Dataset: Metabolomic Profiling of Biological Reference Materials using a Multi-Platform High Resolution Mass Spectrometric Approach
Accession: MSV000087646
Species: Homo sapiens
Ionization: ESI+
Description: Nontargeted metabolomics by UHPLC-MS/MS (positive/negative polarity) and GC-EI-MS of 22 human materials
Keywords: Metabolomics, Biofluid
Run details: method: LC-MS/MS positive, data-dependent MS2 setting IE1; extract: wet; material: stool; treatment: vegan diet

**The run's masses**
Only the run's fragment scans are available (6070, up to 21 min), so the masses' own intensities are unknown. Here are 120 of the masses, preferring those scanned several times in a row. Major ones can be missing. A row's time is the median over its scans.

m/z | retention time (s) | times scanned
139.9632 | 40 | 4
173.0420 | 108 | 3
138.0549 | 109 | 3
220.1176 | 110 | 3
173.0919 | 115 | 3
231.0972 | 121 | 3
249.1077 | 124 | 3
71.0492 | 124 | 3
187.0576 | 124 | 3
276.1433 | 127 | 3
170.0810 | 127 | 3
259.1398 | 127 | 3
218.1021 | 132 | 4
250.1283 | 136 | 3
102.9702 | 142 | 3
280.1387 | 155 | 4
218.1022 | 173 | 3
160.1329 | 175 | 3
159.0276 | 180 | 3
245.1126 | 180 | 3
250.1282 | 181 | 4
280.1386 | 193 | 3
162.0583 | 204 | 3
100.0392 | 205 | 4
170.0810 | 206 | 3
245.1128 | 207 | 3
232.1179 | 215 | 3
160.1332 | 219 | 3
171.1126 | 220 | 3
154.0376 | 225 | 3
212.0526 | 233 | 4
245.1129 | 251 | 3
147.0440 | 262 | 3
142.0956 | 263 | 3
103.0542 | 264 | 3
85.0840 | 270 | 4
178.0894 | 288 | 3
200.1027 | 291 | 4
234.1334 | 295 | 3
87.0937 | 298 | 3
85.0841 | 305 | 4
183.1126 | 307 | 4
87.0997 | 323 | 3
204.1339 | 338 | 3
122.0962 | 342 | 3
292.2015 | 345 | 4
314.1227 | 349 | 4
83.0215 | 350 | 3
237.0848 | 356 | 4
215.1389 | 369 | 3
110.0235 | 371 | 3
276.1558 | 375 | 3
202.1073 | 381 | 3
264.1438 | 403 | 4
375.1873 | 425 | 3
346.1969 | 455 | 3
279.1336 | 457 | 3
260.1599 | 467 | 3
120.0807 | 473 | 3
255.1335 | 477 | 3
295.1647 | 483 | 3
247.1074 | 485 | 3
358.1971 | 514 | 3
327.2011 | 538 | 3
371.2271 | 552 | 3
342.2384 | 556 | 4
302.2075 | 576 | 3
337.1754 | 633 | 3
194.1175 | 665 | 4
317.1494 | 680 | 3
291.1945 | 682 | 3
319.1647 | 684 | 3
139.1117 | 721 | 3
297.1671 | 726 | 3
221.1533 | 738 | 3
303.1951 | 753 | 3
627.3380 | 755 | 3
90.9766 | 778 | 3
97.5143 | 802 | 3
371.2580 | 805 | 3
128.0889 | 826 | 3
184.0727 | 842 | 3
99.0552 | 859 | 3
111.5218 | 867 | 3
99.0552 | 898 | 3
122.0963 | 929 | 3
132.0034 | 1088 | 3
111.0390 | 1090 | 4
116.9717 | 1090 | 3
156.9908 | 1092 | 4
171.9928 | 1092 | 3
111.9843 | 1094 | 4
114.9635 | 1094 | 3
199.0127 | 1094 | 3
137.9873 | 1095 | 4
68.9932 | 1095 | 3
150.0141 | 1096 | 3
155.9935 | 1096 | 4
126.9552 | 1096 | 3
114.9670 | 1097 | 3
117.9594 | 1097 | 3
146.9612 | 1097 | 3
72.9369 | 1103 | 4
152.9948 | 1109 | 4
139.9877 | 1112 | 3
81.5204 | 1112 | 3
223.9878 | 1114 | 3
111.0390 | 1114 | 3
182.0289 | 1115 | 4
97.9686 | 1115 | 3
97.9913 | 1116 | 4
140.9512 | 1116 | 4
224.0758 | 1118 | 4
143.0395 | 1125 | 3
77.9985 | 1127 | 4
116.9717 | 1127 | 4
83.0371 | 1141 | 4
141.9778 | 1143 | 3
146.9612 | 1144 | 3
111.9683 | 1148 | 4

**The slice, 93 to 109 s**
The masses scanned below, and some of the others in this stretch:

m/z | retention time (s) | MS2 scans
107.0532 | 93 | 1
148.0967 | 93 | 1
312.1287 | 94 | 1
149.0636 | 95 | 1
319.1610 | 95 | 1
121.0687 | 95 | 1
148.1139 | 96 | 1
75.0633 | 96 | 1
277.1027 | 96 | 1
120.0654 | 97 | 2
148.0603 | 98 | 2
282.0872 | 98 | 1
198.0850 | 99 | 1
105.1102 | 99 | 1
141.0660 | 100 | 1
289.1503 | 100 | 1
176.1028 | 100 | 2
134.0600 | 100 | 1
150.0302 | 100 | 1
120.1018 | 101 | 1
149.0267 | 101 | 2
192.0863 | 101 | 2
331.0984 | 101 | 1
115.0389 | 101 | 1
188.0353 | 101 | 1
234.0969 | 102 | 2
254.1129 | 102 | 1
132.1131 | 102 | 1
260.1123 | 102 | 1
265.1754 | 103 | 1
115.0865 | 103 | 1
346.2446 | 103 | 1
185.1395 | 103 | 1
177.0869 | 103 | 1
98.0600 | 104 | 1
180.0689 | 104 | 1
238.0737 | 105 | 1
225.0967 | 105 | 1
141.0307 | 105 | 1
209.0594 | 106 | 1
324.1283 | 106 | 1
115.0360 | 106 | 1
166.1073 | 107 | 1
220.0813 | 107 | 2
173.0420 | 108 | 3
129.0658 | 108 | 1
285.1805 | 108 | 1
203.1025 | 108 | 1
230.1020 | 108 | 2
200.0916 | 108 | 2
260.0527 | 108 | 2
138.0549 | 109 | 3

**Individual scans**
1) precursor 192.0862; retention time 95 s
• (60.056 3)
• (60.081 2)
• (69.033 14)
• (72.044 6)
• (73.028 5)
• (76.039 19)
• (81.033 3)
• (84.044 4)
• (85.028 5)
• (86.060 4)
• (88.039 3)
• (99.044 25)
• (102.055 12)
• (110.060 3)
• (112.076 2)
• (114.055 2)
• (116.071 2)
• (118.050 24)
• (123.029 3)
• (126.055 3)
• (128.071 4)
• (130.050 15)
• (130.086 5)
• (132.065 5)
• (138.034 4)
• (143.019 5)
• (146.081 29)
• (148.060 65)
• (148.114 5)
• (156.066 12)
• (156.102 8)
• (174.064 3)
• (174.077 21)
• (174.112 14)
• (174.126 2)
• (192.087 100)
Peaks explained: 148.060 C5H10NO4+, 146.081 C6H12NO3+, 118.050 C4H8NO3+, 99.044 C5H7O2+. The ion is C7H14NO5+. Estimated probability 1.00.

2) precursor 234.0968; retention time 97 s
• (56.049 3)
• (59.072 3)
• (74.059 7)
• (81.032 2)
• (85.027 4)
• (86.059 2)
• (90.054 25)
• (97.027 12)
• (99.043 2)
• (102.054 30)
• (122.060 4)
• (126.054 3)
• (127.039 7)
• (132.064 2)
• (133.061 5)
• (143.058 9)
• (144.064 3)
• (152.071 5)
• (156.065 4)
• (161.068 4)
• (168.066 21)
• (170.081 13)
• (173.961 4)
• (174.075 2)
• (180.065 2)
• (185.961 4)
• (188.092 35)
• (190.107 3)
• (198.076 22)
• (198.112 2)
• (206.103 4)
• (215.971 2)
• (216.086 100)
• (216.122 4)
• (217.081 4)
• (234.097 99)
Peaks explained: 216.086 C9H14NO5+, 198.076 C9H12NO4+, 188.092 C8H14NO4+, 170.081 C8H12NO3+, 168.066 C8H10NO3+, 127.039 C6H7O3+. The ion is C9H16NO6+. Estimated probability 1.00.

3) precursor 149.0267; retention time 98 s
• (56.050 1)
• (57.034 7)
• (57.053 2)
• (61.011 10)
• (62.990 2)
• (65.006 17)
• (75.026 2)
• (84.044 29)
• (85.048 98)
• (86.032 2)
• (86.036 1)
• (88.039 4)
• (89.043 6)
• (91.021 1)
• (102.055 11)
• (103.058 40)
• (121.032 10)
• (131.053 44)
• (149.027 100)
Losses from the precursor: CO to 121.032. The ion is C5H9O3S+. This scan alone may not settle the call. Much of the strong signal is not assigned to this ion.

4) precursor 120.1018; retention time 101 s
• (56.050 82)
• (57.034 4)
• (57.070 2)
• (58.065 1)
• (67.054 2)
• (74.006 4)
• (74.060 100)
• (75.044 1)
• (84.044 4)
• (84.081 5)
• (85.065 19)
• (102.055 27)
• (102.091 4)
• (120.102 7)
Peaks explained: 85.065 C5H9O+, 84.081 C5H10N+, 74.060 C3H8NO+, 56.050 C3H6N+. Ion C5H14NO2+, likely [M+H]+ of C5H13NO2; structure open. Estimated probability 0.97.
Possible structures for C5H13NO2 [M+H]+ (probability):
2-(ethylamino)propane-1,1-diol, CCNC(C)C(O)O, p=0.35
none of these, p=0.65

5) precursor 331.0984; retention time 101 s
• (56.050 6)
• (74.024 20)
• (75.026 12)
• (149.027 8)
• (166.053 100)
Peaks explained: 166.053 C5H12NO3S+, 75.026 C3H7S+, 74.024 C2H4NO2+. The ion is C10H23N2O6S2+. Estimated probability 0.99.

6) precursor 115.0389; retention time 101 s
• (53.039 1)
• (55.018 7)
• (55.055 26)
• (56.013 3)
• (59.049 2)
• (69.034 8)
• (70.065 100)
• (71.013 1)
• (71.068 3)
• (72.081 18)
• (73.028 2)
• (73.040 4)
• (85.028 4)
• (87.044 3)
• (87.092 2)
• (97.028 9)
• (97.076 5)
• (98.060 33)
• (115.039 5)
Low-mass fragments fit 97.028 C5H5O2+, 69.034 C4H5O+, 55.055 C4H7+, 55.018 C3H3O+.

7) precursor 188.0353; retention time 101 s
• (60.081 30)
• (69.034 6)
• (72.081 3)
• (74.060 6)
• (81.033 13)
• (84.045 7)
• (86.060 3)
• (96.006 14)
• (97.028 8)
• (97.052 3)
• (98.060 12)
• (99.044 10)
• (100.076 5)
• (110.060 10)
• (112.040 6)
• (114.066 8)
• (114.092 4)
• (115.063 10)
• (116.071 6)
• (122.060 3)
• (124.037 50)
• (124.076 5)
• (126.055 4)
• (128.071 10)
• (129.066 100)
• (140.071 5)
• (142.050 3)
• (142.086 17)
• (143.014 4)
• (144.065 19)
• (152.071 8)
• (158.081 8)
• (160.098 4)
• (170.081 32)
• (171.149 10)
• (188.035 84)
The ion is C5H11NNaO3S+. This scan alone may not settle the call.

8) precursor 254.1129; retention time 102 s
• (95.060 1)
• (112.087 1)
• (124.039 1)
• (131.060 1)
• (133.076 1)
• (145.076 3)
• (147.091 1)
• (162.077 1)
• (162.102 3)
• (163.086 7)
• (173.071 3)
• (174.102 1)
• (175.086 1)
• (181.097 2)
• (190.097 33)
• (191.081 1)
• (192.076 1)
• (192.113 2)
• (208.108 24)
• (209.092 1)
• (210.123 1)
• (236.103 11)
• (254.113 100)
Fragments: 236.103 C11H14N3O3+, 208.108 C10H14N3O2+, 190.097 C10H12N3O+. Ion C11H16N3O4+, likely [M+H]+ of C11H15N3O4; structure open. Estimated probability 0.83.

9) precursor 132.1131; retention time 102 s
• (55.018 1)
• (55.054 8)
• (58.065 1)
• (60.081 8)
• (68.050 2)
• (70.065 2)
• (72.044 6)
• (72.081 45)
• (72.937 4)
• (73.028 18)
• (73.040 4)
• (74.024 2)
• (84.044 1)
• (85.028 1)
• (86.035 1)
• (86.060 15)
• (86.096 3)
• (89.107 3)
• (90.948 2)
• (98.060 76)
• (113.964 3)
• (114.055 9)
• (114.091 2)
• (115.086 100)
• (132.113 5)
Losses from the precursor: NH3 to 115.086. Peaks explained: 115.086 C5H11N2O+, 86.060 C4H8NO+, 72.081 C4H10N+, 72.044 C3H6NO+, 60.081 C3H10N+, 55.054 C4H7+. Tentatively N-carbamoylputrescine, NCCCCNC(N)=O (C5H13N3O, [M+H]+). Estimated probability 0.53. Likely class: Carboximidic acids and derivatives.
Possible structures for C5H13N3O [M+H]+ (probability):
N-carbamoylputrescine, NCCCCNC(N)=O, p=0.53
none of these, p=0.47

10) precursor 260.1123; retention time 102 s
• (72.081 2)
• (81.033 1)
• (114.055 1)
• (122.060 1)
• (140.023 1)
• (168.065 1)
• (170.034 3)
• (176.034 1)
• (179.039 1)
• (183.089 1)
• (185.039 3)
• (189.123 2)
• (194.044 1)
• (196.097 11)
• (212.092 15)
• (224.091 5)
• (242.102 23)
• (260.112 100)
Ion formula probably C11H18NO6+. Another ion of the same compound would help confirm this. Estimated probability 0.52.

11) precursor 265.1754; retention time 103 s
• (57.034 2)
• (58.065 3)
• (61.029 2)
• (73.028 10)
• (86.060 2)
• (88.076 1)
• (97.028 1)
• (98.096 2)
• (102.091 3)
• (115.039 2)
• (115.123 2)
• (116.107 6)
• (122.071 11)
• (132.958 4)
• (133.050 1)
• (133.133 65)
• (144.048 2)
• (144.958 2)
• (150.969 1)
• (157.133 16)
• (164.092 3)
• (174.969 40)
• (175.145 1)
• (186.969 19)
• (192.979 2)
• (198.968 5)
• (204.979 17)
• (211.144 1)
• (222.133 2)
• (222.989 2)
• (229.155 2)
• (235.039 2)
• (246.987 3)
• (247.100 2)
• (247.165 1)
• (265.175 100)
Losses from the precursor: C5H8O4 to 133.133. Low-mass fragments fit 157.133 C8H17N2O+, 133.133 C6H17N2O+, 122.071 C6H8N3+, 116.107 C6H14NO+, 73.028 C3H5O2+.

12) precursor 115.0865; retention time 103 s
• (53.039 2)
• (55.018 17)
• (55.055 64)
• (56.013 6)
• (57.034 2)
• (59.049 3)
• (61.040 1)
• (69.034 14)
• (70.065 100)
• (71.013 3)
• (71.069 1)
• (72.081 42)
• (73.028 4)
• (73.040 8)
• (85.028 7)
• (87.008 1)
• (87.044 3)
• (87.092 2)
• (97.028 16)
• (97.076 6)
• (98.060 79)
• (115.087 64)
Elutes with scan 9, and the two masses fit one molecule, C5H13N3O, as [M+H]+ there and [M+H-NH3]+ here. So this ion is probably C5H11N2O+.

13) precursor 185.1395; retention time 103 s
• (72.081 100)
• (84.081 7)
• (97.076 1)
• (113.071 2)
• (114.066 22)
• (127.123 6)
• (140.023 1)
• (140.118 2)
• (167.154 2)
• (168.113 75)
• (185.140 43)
Assigned product ions: 168.113 C8H14N3O+, 114.066 C4H8N3O+, 84.081 C5H10N+, 72.081 C4H10N+. Ion C8H17N4O+, likely [M+H]+ of C8H16N4O; structure open. Estimated probability 0.94.

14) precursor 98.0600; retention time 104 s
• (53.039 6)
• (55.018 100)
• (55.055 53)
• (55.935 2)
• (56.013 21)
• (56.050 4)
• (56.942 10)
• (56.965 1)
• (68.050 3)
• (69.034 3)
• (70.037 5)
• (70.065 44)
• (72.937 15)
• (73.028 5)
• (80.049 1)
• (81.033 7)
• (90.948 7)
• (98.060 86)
Fragments: 55.055 C4H7+, 55.018 C3H3O+. The ion is C5H8NO+. May be an in-source fragment. Estimated probability 1.00.

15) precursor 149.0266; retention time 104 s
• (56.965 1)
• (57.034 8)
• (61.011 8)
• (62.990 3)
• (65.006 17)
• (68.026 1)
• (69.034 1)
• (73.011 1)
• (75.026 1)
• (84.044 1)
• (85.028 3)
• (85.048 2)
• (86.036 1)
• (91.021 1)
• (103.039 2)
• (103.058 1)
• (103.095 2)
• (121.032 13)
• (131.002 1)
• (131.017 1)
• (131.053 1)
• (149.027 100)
Fragments: 121.032 C4H9O2S+, 65.006 CH5OS+. The ion is C5H9O3S+. Estimated probability 0.95.

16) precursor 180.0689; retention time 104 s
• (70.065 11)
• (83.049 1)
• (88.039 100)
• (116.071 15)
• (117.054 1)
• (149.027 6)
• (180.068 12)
Fragments: 116.071 C5H10NO2+, 88.039 C3H6NO2+. The ion is C6H14NO3S+. Estimated probability 1.00.

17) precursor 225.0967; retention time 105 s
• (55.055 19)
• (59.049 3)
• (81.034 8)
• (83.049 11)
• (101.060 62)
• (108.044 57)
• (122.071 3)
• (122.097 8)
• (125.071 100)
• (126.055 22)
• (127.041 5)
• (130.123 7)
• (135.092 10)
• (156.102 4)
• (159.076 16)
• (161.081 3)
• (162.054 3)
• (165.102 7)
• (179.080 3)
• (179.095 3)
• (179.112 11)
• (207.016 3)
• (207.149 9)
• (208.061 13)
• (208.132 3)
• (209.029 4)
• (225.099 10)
Low-mass fragments fit 126.055 C6H8NO2+, 125.071 C6H9N2O+, 108.044 C6H6NO+, 101.060 C5H9O2+, 55.055 C4H7+.

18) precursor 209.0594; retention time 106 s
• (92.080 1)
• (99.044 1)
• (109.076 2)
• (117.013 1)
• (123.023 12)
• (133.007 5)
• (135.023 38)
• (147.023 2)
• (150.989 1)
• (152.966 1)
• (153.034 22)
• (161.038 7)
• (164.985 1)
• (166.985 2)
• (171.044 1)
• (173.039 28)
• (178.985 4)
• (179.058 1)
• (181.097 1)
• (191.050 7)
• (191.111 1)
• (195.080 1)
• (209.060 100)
Formula only (level 4): ion C14H9O2+; adduct uncertain.

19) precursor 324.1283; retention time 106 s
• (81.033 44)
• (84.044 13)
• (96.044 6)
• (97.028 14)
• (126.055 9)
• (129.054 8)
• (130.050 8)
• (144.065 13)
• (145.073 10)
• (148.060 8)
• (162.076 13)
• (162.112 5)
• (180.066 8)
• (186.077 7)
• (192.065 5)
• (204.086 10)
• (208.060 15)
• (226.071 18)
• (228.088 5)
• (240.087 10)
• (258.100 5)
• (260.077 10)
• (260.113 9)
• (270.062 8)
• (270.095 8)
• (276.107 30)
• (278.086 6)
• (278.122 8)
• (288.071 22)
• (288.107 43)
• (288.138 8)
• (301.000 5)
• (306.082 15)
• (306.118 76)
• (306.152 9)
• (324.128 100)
Losses from the precursor: H2O to 306.118, 2 H2O to 288.107, C6H10O5 to 162.076, C6H12O6 to 144.065. Assigned ions: 306.118 C12H20NO8+, 81.033 C5H5O+. Ion formula probably C12H22NO9+. Estimated probability 0.86.

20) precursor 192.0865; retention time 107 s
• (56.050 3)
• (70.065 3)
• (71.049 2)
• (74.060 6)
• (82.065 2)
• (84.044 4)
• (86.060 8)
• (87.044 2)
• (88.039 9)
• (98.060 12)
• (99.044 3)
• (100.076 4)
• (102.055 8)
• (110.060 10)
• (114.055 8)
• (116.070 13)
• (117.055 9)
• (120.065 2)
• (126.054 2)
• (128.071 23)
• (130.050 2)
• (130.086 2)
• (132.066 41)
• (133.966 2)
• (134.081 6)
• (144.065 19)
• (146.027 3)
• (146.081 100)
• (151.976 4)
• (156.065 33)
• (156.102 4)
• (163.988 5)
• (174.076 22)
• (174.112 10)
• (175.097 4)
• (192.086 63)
Assigned product ions: 156.065 C7H10NO3+, 146.081 C6H12NO3+, 132.066 C5H10NO3+, 128.071 C6H10NO2+. Ion C7H14NO5+, likely [M+H]+ of C7H13NO5; structure open. Estimated probability 0.93.
Possible structures for C7H13NO5 [M+H]+ (probability):
CC(NC(C(=O)O)C(C)O)C(=O)O, p=0.08
2-(2-carboxyethylamino)-3-hydroxybutanoic acid, CC(O)C(NCCC(=O)O)C(=O)O, p=0.04
CC(CC(=O)O)NC(CO)C(=O)O, p=0.04
2-(2-hydroxypropylamino)butanedioic acid, CC(O)CNC(CC(=O)O)C(=O)O, p=0.04
none of these, p=0.80

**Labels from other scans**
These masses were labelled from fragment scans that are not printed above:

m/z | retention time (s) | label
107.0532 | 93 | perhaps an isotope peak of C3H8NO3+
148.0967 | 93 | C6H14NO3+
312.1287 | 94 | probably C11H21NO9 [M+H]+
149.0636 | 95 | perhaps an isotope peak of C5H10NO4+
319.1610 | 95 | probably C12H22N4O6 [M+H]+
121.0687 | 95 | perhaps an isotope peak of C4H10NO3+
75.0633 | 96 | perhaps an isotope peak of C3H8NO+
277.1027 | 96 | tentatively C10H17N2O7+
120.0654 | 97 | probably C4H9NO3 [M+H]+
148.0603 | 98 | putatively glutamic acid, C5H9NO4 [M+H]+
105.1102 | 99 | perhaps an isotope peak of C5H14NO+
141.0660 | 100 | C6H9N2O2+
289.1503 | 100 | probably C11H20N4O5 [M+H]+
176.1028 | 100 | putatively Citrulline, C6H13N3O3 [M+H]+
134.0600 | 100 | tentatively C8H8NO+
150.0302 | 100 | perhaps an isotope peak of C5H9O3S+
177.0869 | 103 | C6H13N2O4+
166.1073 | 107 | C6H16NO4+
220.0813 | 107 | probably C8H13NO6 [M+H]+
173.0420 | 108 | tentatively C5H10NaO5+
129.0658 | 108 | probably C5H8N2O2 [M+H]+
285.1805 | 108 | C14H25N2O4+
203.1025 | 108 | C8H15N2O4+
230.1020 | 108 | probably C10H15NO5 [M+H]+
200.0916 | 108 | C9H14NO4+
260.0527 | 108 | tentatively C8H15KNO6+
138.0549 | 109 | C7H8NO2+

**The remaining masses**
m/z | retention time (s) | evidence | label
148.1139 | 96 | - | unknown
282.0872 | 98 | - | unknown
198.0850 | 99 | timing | probably [M+Na]+ of the molecule that gives 176.1028 (putatively Citrulline)
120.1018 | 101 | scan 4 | probably C5H13NO2 [M+H]+
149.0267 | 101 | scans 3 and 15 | probably C5H9O3S+ (the spectrum may be mixed)
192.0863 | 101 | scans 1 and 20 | probably C7H13NO5 [M+H]+
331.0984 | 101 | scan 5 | C10H23N2O6S2+
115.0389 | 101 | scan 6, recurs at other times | unknown (perhaps background, or a peak's tail)
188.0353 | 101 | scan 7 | probably C5H11NNaO3S+
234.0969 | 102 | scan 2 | C9H16NO6+
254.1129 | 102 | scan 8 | probably C11H15N3O4 [M+H]+
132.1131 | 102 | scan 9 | tentatively N-carbamoylputrescine, C5H13N3O [M+H]+
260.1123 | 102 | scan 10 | tentatively C11H18NO6+
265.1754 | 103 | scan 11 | unknown
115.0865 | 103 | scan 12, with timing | probably [M+H-NH3]+ of the molecule that gives 132.1131 (tentatively N-carbamoylputrescine)
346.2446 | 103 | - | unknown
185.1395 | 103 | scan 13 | probably C8H16N4O [M+H]+
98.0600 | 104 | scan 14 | C5H8NO+
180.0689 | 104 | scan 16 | C6H14NO3S+
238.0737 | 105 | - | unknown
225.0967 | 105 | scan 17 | unknown
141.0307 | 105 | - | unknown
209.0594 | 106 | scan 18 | C14H9O2+
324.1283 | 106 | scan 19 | tentatively C12H22NO9+
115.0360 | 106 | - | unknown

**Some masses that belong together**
- At 100 s, 2 masses probably come from one molecule, putatively Citrulline (C6H13N3O3): 176.1028 [M+H]+ and 198.0850 [M+Na]+.
- At 102 s, 2 masses probably come from one molecule, tentatively N-carbamoylputrescine (C5H13N3O): 132.1131 [M+H]+ and 115.0865 [M+H-NH3]+.